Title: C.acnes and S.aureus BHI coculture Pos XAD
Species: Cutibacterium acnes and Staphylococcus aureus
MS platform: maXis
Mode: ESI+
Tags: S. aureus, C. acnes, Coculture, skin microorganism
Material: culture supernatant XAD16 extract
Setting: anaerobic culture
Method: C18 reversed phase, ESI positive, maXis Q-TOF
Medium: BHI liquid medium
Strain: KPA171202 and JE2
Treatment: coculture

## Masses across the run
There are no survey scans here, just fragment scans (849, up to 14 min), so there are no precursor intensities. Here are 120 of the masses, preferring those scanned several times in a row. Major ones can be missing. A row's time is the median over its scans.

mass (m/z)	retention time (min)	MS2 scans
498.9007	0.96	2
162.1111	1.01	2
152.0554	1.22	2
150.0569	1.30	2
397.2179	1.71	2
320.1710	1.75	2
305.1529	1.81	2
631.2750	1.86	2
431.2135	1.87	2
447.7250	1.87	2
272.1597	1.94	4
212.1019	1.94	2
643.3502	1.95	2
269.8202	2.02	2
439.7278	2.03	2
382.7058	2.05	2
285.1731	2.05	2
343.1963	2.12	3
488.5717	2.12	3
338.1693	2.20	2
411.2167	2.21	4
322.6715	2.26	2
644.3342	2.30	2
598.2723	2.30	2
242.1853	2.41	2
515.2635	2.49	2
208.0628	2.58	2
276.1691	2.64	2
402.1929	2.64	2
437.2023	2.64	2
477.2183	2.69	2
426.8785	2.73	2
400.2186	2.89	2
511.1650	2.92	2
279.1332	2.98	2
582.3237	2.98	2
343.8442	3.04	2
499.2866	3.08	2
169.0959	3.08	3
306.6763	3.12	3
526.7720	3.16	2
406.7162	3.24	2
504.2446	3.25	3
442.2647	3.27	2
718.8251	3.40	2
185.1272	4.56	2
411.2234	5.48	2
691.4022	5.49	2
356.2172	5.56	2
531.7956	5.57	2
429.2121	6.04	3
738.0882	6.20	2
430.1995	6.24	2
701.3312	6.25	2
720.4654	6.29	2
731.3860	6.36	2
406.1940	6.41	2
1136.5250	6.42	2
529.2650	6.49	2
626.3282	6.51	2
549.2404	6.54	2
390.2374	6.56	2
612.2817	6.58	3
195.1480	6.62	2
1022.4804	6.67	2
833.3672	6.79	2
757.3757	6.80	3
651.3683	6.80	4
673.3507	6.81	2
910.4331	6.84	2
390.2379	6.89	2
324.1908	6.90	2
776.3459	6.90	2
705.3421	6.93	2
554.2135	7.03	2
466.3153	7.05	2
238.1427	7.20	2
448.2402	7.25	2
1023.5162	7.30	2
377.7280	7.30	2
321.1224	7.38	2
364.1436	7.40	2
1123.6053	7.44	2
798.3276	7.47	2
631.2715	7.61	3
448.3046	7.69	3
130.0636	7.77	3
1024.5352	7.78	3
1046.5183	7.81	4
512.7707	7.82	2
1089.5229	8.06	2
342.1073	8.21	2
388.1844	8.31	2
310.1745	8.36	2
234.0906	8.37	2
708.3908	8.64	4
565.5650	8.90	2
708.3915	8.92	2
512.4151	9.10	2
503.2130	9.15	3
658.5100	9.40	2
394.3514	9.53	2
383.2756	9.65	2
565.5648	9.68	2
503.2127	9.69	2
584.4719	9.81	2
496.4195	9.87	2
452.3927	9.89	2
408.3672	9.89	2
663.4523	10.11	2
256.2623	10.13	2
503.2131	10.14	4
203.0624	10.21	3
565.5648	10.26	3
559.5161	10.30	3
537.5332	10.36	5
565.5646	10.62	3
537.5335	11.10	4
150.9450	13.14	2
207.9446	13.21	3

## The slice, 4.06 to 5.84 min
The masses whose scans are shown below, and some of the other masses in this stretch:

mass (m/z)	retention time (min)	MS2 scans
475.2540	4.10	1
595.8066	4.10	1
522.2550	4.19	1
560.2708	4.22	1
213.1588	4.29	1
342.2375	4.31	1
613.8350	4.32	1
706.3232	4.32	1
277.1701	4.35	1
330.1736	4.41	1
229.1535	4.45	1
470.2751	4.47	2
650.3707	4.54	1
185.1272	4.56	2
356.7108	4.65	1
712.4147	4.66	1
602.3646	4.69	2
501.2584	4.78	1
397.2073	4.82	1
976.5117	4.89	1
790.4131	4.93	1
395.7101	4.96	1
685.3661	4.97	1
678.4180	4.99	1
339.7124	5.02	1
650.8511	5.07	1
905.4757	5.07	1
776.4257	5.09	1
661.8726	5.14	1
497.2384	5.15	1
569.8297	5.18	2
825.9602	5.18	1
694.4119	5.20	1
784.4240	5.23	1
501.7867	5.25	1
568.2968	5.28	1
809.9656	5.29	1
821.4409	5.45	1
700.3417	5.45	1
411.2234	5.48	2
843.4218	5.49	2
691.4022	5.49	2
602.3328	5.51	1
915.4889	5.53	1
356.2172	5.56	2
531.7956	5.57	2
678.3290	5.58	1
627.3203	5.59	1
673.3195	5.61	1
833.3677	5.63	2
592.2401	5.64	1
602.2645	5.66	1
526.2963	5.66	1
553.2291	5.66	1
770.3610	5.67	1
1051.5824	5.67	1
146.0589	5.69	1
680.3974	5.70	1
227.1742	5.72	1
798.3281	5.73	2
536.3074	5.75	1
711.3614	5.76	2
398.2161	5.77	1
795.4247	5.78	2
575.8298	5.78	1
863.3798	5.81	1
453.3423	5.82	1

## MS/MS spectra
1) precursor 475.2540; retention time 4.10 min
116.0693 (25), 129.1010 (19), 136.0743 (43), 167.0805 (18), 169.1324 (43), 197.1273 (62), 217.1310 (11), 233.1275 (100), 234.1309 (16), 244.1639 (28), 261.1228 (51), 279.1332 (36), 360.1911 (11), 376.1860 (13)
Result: Likely formula C24H34N4O6 ([M+H]+, ion C24H35N4O6+). Confidence 0.99. Class: Polypeptides.
Peak assignments: 129.1010 = C6H13N2O+; 167.0805 = C8H11N2O2+; 169.1324 = C9H17N2O+; 197.1273 = C10H17N2O2+; 233.1275 = C13H17N2O2+; 244.1639 = C11H22N3O3+; 261.1228 = C14H17N2O3+; 279.1332 = C14H19N2O4+ loss of C10H16N2O2; 360.1911 = C19H26N3O4+ loss of C5H9NO2; 376.1860 = C19H26N3O5+ loss of C5H9NO
Structure candidates for C24H34N4O6 [M+H]+, most likely first: CC(C)C(N)C(=O)N1CCCC1C(=O)NC(Cc1ccc(O)cc1)C(=O)N1CCCC1C(=O)O (in silico) (0.19); not listed (0.81)

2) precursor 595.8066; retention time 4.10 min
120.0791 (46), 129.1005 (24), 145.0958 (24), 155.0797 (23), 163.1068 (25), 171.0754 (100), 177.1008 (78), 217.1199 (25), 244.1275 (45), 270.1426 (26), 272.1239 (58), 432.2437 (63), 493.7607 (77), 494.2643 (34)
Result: Small ions: 171.0754 C7H11N2O3+, 163.1068 C6H15N2O3+, 145.0958 C6H13N2O2+.

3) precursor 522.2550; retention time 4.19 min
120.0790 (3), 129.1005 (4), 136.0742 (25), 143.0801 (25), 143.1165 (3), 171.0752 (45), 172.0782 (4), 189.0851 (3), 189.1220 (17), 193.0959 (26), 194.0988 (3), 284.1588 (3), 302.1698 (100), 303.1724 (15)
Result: Likely formula C24H35N5O8 ([M+H]+, ion C24H36N5O8+). Confidence 0.97. Class: Carboxylic acids and derivatives.
Peak assignments: 171.0752 = C7H11N2O3+; 189.1220 = C8H17N2O3+; 193.0959 = C10H13N2O2+; 302.1698 = C13H24N3O5+

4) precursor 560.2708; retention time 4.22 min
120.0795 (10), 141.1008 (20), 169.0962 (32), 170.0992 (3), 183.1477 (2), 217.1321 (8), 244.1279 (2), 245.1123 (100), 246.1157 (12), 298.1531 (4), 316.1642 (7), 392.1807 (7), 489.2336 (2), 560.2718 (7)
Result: [M+H]+ of C27H37N5O8; probably CC(N)C(=O)N1CCCC1C(=O)NC(Cc1ccccc1)C(=O)N1CCCC1C(=O)NC(CCC(=O)O)C(=O)O or a near isomer. Confidence 0.78. Class: Polypeptides.
Peak assignments: 120.0795 = C8H10N+; 169.0962 = C8H13N2O2+; 217.1321 = C13H17N2O+; 245.1123 = C10H17N2O5+; 298.1531 = C17H20N3O2+; 316.1642 = C17H22N3O3+; 392.1807 = C19H26N3O6+ loss of C8H12N2O2; 560.2718 = C27H38N5O8+ (precursor)

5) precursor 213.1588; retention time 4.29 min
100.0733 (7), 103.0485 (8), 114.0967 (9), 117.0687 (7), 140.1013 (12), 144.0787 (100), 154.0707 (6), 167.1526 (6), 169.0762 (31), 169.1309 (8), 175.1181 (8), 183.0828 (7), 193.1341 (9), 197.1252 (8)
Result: No annotation.

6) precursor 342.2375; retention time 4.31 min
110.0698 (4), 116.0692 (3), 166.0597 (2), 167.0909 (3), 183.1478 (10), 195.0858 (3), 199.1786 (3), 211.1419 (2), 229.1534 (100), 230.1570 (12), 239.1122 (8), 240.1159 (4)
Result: [M+H]+ of C17H31N3O4; probably diprotin A, CCC(C)C(N)C(=O)N1CCCC1C(=O)NC(C(=O)O)C(C)CC or a near isomer. Confidence 0.89. Class: Carboxylic acids and derivatives.
Peak assignments: 183.1478 = C10H19N2O+ loss of C7H13NO3; 229.1534 = C11H21N2O3+ loss of C6H11NO
Structure candidates for C17H31N3O4 [M+H]+, most likely first: diprotin A, CCC(C)C(N)C(=O)N1CCCC1C(=O)NC(C(=O)O)C(C)CC (0.14); Leu-Pro-Ile, CCC(C)C(NC(=O)C1CCCN1C(=O)C(N)CC(C)C)C(=O)O (0.03); not listed (0.83)

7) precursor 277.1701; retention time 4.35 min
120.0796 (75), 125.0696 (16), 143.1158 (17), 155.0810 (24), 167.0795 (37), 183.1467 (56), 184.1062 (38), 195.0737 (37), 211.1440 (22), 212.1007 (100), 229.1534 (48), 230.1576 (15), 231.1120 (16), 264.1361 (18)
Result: Small ions: 120.0796 C8H10N+.

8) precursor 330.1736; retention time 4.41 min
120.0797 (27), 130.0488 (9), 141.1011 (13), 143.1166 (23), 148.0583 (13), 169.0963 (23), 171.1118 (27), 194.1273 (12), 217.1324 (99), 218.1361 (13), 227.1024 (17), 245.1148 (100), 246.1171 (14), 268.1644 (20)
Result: Small ions: 130.0488 C5H8NO3+, 120.0797 C8H10N+.

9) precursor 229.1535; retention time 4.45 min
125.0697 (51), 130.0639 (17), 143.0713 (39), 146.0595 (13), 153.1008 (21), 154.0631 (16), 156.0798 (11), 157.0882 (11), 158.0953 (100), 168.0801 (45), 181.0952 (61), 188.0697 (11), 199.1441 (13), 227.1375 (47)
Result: Precursor loses CH2O to 199.1441.

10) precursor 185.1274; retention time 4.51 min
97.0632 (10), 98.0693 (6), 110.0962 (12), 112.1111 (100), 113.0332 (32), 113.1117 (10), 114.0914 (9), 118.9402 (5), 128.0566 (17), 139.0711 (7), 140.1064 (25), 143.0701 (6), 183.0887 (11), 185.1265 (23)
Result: Likely formula C9H16N2O2 ([M+H]+, ion C9H17N2O2+). Confidence 0.81.
Peak assignments: 110.0962 = C7H12N+ loss of C2H5NO2; 112.1111 = C7H14N+ loss of C2H3NO2; 113.0332 = C4H5N2O2+ loss of C5H12; 114.0914 = C6H12NO+ loss of C3H5NO; 140.1064 = C8H14NO+ loss of CH3NO; 185.1265 = C9H17N2O2+ (precursor)
Structure candidates for C9H16N2O2 [M+H]+, most likely first: 3-methyl-6-(2-methylpropyl)piperazine-2,5-dione, CC(C)CC1NC(=O)C(C)NC1=O (0.10); 3-[(2S)-Butan-2-yl]-6-methylpiperazine-2,5-dione, CCC(C)C1NC(=O)C(C)NC1=O (0.08); not listed (0.82)

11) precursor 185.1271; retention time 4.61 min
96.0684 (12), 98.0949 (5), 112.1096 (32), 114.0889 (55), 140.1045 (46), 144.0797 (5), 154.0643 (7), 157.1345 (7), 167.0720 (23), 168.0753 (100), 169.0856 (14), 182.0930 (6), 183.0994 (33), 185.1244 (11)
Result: The ion is C9H17N2O2+. This scan alone may not settle the call. Much of the strong signal is not assigned to this ion.

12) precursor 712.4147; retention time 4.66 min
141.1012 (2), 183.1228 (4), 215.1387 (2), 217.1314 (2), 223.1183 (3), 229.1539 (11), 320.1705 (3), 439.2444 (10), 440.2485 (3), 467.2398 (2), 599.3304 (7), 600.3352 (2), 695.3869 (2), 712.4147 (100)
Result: Tentative composition C35H54N9O7+. Confidence 0.64.
Peak assignments: 141.1012 = C7H13N2O+; 183.1228 = C8H15N4O+; 215.1387 = C10H19N2O3+; 229.1539 = C11H21N2O3+; 695.3869 = C35H51N8O7+ loss of NH3; 712.4147 = C35H54N9O7+ (precursor)

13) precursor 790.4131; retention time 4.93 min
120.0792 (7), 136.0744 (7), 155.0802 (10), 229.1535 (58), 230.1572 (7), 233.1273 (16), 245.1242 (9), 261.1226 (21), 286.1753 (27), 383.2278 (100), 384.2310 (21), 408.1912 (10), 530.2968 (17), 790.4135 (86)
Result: [M+H]+ of C41H55N7O9; probably CCC(C)C(NC(=O)C1CCCN1C(=O)CNC(=O)C1CCCN1C(=O)C(Cc1ccccc1)NC(=O)C1CCCN1C(=O)C(N)Cc1ccc(O)cc1)C(=O)O or a near isomer. Confidence 0.72.
Peak assignments: 136.0744 = C8H10NO+; 155.0802 = C7H11N2O2+; 229.1535 = C11H21N2O3+; 233.1273 = C13H17N2O2+; 245.1242 = C9H17N4O4+; 261.1226 = C14H17N2O3+; 790.4135 = C41H56N7O9+ (precursor)

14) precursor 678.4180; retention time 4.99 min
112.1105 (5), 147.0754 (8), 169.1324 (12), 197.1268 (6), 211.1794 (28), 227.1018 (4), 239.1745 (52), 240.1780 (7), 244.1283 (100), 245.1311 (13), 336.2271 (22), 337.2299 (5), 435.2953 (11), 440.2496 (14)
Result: Tentative composition C33H56N7O8+. Confidence 0.56.
Peak assignments: 147.0754 = C5H11N2O3+; 169.1324 = C9H17N2O+; 197.1268 = C10H17N2O2+; 211.1794 = C12H23N2O+; 239.1745 = C13H23N2O2+; 336.2271 = C18H30N3O3+; 440.2496 = C20H34N5O6+

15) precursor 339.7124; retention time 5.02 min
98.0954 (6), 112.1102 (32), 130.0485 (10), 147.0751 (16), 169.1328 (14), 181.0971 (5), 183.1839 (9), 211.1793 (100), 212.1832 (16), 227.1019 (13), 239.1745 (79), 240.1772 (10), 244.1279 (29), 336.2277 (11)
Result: Small ions: 98.0954 C6H12N+.

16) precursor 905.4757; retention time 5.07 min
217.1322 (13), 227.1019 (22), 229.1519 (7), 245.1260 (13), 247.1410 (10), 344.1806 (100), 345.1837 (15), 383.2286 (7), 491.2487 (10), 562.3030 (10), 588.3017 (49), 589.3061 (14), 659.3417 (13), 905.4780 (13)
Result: Tentatively CC(NC(=O)C(NC(=O)C(N)Cc1ccccc1)C(C)C)C(=O)N1CCCC1C(=O)NC(Cc1ccccc1)C(=O)N1CCCC1C(=O)NC(CCC(=O)O)C(=O)NC(C(=O)O)C(C)C or a related isomer (C46H64N8O11, [M+H]+). Confidence 0.64. Class: Carboxylic acids and derivatives.
Peak assignments: 217.1322 = C13H17N2O+; 245.1260 = C10H13N8+; 247.1410 = C10H15N8+; 905.4780 = C46H65N8O11+ (precursor)

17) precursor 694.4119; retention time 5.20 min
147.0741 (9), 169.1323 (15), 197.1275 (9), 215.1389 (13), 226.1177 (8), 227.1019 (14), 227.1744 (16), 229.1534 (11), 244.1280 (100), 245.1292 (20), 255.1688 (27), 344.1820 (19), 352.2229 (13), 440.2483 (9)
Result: Likely formula C33H55N7O9 ([M+H]+, ion C33H56N7O9+). Confidence 0.73.
Peak assignments: 169.1323 = C9H17N2O+; 197.1275 = C10H17N2O2+; 215.1389 = C10H19N2O3+; 226.1177 = C10H16N3O3+; 227.1744 = C12H23N2O2+; 229.1534 = C11H21N2O3+; 244.1280 = C10H18N3O4+; 255.1688 = C13H23N2O3+; 440.2483 = C20H34N5O6+

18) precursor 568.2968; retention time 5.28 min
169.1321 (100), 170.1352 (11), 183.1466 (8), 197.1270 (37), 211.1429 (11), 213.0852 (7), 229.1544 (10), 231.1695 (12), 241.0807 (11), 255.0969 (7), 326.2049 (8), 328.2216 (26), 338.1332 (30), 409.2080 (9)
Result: Likely formula C26H41N5O9 ([M+H]+, ion C26H42N5O9+). Confidence 0.80.
Peak assignments: 169.1321 = C9H17N2O+; 197.1270 = C10H17N2O2+; 211.1429 = C11H19N2O2+; 229.1544 = C11H21N2O3+; 231.1695 = C11H23N2O3+; 241.0807 = C10H13N2O5+; 255.0969 = C11H15N2O5+; 326.2049 = C16H28N3O4+; 328.2216 = C16H30N3O4+; 338.1332 = C15H20N3O6+; 409.2080 = C19H29N4O6+ loss of C7H13NO3

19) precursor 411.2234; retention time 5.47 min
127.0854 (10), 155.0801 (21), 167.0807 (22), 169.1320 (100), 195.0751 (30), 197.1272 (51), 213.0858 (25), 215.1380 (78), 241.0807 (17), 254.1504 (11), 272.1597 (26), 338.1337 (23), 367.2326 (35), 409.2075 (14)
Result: Precursor loses CO2 to 367.2326.

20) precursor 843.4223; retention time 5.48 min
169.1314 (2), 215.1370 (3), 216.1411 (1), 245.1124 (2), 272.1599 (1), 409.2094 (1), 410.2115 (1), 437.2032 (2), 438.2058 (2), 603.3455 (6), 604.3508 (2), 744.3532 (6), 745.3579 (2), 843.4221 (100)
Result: Likely formula C38H60N8O12 ([M+Na]+, ion C38H60N8NaO12+). Another ion of the same compound would help confirm this. Confidence 0.86.

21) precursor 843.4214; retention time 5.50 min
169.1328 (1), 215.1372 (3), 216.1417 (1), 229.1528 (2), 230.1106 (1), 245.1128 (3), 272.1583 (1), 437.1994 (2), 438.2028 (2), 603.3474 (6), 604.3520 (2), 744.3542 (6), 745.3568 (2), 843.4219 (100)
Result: Likely formula C38H60N8O12 ([M+Na]+, ion C38H60N8NaO12+). Another ion of the same compound would help confirm this. Confidence 0.86.
Peak assignments: 169.1328 = C9H17N2O+; 843.4219 = C38H60N8NaO12+ (precursor)

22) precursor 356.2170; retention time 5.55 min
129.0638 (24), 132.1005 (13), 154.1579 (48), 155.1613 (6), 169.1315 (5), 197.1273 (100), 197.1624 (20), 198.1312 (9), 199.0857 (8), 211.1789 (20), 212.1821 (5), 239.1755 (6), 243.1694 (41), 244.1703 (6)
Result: Tentative composition C17H30N3O5+. Confidence 0.66.
Peak assignments: 132.1005 = C6H14NO2+; 154.1579 = C10H20N+; 197.1273 = C10H17N2O2+ loss of C7H13NO3; 211.1789 = C12H23N2O+ loss of C5H7NO4; 239.1755 = C13H23N2O2+ loss of C4H7NO3; 243.1694 = C12H23N2O3+ loss of C5H7NO2

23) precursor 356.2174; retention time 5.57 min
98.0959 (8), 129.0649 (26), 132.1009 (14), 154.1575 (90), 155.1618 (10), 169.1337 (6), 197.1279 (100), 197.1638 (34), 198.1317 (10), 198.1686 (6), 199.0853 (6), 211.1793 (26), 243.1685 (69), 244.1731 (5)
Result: Tentative composition C17H30N3O5+. Confidence 0.66.
Peak assignments: 98.0959 = C6H12N+; 129.0649 = C5H9N2O2+; 132.1009 = C6H14NO2+; 169.1337 = C9H17N2O+ loss of C8H13NO4; 197.1279 = C10H17N2O2+ loss of C7H13NO3; 197.1638 = C11H21N2O+ loss of C6H9NO4; 211.1793 = C12H23N2O+ loss of C5H7NO4; 243.1685 = C12H23N2O3+ loss of C5H7NO2

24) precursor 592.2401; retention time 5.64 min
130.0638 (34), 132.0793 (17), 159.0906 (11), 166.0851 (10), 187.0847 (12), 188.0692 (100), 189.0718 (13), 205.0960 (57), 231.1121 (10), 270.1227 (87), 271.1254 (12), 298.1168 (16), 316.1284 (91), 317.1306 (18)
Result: Tentative composition C30H34N5O8+. Confidence 0.57.
Peak assignments: 130.0638 = C9H8N+; 159.0906 = C10H11N2+; 166.0851 = C9H12NO2+; 187.0847 = C9H9N5+•; 188.0692 = C11H10NO2+; 205.0960 = C11H13N2O2+; 231.1121 = C13H15N2O2+; 270.1227 = C15H16N3O2+; 298.1168 = C16H16N3O3+; 316.1284 = C16H18N3O4+
Structure candidates, most likely first: O=C(O)CCC(NC(=O)C(Cc1c[nH]c2ccccc12)NC(=O)C1CCC(=O)N1)C(=O)NC(Cc1ccccc1)C(=O)O as [M+H]+ (in silico) (0.06); NC(CCC(=O)O)C(=O)NC(Cc1c[nH]c2ccccc12)C(=O)NC(CCC(=O)O)C(=O)NC(Cc1ccccc1)C(=O)O as [M+H-H2O]+ (in silico) (0.04); not listed (0.90)

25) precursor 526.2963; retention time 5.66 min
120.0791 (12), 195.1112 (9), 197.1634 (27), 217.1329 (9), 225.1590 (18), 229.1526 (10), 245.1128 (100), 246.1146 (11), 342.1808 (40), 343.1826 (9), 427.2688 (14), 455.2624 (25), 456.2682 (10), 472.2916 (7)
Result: Tentative composition C23H40N7O7+. The call may need more than this one scan. Confidence 0.75.
Peak assignments: 195.1112 = C10H15N2O2+; 197.1634 = C11H21N2O+; 217.1329 = C13H17N2O+; 225.1590 = C12H21N2O2+
Structure candidates for C23H39N7O7 [M+H]+, most likely first: NCCCCC(NC(=O)CNC(=O)C1CCCN1)C(=O)N1CCCC1C(=O)NC(CCC(N)=O)C(=O)O (in silico) (0.12); not listed (0.88)

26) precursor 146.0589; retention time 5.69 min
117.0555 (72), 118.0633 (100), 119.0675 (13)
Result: Tentative composition C9H8NO+. This scan alone may not settle the call.

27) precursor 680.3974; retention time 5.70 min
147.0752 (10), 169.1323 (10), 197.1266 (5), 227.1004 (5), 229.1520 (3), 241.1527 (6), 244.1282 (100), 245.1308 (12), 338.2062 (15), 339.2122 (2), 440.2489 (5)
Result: Likely formula C32H53N7O9 ([M+H]+, ion C32H54N7O9+). Confidence 0.83.
Peak assignments: 147.0752 = C5H11N2O3+; 169.1323 = C9H17N2O+; 440.2489 = C20H34N5O6+

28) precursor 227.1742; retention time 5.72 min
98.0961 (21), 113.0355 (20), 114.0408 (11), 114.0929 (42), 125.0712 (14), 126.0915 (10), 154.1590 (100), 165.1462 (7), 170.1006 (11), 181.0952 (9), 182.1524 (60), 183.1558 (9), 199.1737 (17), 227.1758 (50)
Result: Tentative composition C12H23N2O2+. The call may need more than this one scan. Confidence 0.80.
Peak assignments: 98.0961 = C6H12N+ loss of C6H11NO2; 125.0712 = C6H9N2O+ loss of C6H14O; 126.0915 = C7H12NO+ loss of C5H11NO; 154.1590 = C10H20N+ loss of C2H3NO2; 182.1524 = C11H20NO+ loss of CH3NO; 227.1758 = C12H23N2O2+ (precursor)
Structure candidates for C12H22N2O2 [M+H]+, most likely first: Cyclo(L-leucyl-leucyl), CC(C)CC1NC(=O)C(CC(C)C)NC1=O (0.35); Cyclo-(Leu-Ile), CCC(C)C1N=C(O)C(CC(C)C)N=C1O (0.04); cyclo(L-isoleucyl-isoleucyl), CCC(C)C1NC(=O)C(C(C)CC)NC1=O (0.03); not listed (0.58)

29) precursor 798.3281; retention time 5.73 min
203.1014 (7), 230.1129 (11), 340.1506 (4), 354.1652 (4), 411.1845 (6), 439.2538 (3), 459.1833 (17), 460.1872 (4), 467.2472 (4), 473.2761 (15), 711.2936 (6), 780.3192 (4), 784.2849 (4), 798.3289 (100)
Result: Tentative composition C35H49N7NaO13+. Confidence 0.51.
Peak assignments: 780.3192 = C35H47N7NaO12+ loss of H2O; 798.3289 = C35H49N7NaO13+ (precursor)

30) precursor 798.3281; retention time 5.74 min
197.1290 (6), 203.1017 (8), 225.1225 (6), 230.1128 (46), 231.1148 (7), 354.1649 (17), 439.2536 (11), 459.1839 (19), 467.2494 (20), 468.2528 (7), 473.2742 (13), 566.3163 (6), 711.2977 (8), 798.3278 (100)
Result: Likely formula C35H49N7O13 ([M+Na]+, ion C35H49N7NaO13+). Another ion of the same compound would help confirm this. Confidence 0.85.
Peak assignments: 225.1225 = C11H17N2O3+; 798.3278 = C35H49N7NaO13+ (precursor)

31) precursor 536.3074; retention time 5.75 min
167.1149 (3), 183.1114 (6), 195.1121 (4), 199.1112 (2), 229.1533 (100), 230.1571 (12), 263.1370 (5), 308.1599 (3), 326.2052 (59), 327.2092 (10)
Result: Likely formula C26H41N5O7 ([M+H]+, ion C26H42N5O7+). Confidence 0.99. Class: Polypeptides.
Peak assignments: 183.1114 = C9H15N2O2+; 195.1121 = C10H15N2O2+; 229.1533 = C11H21N2O3+; 326.2052 = C16H28N3O4+
Structure candidates for C26H41N5O7 [M+H]+, most likely first: CCC(C)C(NC(=O)C1CCCN1C(=O)C1CCCN1C(=O)C(NC(=O)C1CCC(=O)N1)C(C)C)C(=O)O (in silico) (0.10); CC(C)CC(NC(=O)C1CCCN1C(=O)C1CCCN1C(=O)C(NC(=O)C1CCC(=O)N1)C(C)C)C(=O)O (in silico) (0.06); not listed (0.84)

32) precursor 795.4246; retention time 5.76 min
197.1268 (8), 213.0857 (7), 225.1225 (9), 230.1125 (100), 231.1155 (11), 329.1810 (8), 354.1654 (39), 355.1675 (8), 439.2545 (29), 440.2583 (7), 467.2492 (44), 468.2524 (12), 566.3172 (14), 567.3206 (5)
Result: Likely formula C36H58N8O12 ([M+H]+, ion C36H59N8O12+). Confidence 0.79.
Peak assignments: 197.1268 = C10H17N2O2+; 213.0857 = C9H13N2O4+; 225.1225 = C11H17N2O3+; 230.1125 = C9H16N3O4+
Structure candidates for C36H58N8O12 [M+H]+, most likely first: CCC(C)C(NC(=O)C(CCC(=O)O)NC(=O)C(CC(C)C)NC(=O)C1CCC(=O)N1)C(=O)NC(C(=O)N1CCCC1C(=O)NC(CC(N)=O)C(=O)O)C(C)C (in silico) (0.08); CCC(C)C(NC(=O)C1CCC(=O)N1)C(=O)NC(CCC(=O)O)C(=O)NC(C(=O)NC(C(=O)N1CCCC1C(=O)NC(CC(N)=O)C(=O)O)C(C)C)C(C)CC (in silico) (0.03); not listed (0.89)

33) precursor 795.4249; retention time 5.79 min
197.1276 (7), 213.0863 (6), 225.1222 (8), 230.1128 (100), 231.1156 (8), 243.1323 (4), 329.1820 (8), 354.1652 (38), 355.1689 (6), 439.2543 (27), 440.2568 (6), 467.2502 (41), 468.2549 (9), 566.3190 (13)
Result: Likely formula C36H58N8O12 ([M+H]+, ion C36H59N8O12+). Confidence 0.79.
Peak assignments: 197.1276 = C10H17N2O2+; 225.1222 = C11H17N2O3+
Structure candidates for C36H58N8O12 [M+H]+, most likely first: CCC(C)C(NC(=O)C(CCC(=O)O)NC(=O)C(CC(C)C)NC(=O)C1CCC(=O)N1)C(=O)NC(C(=O)N1CCCC1C(=O)NC(CC(N)=O)C(=O)O)C(C)C (in silico) (0.08); CCC(C)C(NC(=O)C1CCC(=O)N1)C(=O)NC(CCC(=O)O)C(=O)NC(C(=O)NC(C(=O)N1CCCC1C(=O)NC(CC(N)=O)C(=O)O)C(C)C)C(C)CC (in silico) (0.03); not listed (0.89)

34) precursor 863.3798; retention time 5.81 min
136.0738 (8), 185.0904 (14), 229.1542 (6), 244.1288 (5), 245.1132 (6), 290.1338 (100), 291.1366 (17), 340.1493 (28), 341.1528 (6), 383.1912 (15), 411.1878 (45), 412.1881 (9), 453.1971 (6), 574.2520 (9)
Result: Tentative composition C38H55N8O15+. Confidence 0.59.
Peak assignments: 229.1542 = C11H21N2O3+

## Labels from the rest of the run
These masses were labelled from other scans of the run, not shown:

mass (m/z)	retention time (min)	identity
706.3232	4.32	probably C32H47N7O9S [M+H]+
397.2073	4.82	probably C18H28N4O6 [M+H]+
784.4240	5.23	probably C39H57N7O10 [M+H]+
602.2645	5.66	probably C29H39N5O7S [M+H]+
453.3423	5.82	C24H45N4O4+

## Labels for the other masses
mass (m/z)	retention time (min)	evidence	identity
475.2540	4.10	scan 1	probably C24H34N4O6 [M+H]+
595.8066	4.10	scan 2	not assigned
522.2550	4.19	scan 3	probably C24H35N5O8 [M+H]+
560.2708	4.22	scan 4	likely CC(N)C(=O)N1CCCC1C(=O)NC(Cc1ccccc1)C(=O)N1CCCC1C(=O)NC(CCC(=O)O)C(=O)O or an isomer, C27H37N5O8 [M+H]+
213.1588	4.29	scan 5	not assigned
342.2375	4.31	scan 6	likely diprotin A or an isomer, C17H31N3O4 [M+H]+
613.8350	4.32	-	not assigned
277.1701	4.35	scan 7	not assigned
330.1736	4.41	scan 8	not assigned
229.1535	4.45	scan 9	not assigned
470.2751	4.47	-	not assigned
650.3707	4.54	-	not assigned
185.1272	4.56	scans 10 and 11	probably C9H16N2O2 [M+H]+
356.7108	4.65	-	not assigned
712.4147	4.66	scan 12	tentatively C35H54N9O7+
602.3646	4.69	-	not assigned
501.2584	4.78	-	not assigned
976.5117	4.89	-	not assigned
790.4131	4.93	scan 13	likely CCC(C)C(NC(=O)C1CCCN1C(=O)CNC(=O)C1CCCN1C(=O)C(Cc1ccccc1)NC(=O)C1CCCN1C(=O)C(N)Cc1ccc(O)cc1)C(=O)O or an isomer, C41H55N7O9 [M+H]+
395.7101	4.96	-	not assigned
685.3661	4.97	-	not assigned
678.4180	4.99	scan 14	tentatively C33H56N7O8+
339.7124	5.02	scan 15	not assigned
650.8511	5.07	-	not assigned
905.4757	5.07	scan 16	tentatively CC(NC(=O)C(NC(=O)C(N)Cc1ccccc1)C(C)C)C(=O)N1CCCC1C(=O)NC(Cc1ccccc1)C(=O)N1CCCC1C(=O)NC(CCC(=O)O)C(=O)NC(C(=O)O)C(C)C or an isomer, C46H64N8O11 [M+H]+
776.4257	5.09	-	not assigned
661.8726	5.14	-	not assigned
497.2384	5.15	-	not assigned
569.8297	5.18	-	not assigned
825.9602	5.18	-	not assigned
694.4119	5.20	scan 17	probably C33H55N7O9 [M+H]+
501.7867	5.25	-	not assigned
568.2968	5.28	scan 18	probably C26H41N5O9 [M+H]+
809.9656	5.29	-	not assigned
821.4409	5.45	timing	probably [M+H]+ of the molecule that gives 843.4218 (C38H60N8O12)
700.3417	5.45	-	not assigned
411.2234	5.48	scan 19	not assigned
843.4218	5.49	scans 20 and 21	probably C38H60N8O12 [M+Na]+
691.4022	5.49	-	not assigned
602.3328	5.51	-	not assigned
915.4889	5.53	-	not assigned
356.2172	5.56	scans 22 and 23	tentatively C17H30N3O5+
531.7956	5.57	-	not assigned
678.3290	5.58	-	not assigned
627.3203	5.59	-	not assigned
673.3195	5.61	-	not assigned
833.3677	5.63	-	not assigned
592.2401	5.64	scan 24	tentatively C30H34N5O8+
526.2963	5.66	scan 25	tentatively C23H40N7O7+
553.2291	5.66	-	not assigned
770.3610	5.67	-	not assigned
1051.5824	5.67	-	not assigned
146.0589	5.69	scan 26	tentatively C9H8NO+
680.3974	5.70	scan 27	probably C32H53N7O9 [M+H]+
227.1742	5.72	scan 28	tentatively C12H23N2O2+
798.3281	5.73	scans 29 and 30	probably C35H49N7O13 [M+Na]+
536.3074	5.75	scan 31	probably C26H41N5O7 [M+H]+
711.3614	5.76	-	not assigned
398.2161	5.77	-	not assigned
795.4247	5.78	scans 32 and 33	probably C36H58N8O12 [M+H]+
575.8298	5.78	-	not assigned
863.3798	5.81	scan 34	tentatively C38H55N8O15+

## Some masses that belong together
- At 5.49 min, 2 masses probably come from one molecule, C38H60N8O12: 843.4218 [M+Na]+ and 821.4409 [M+H]+.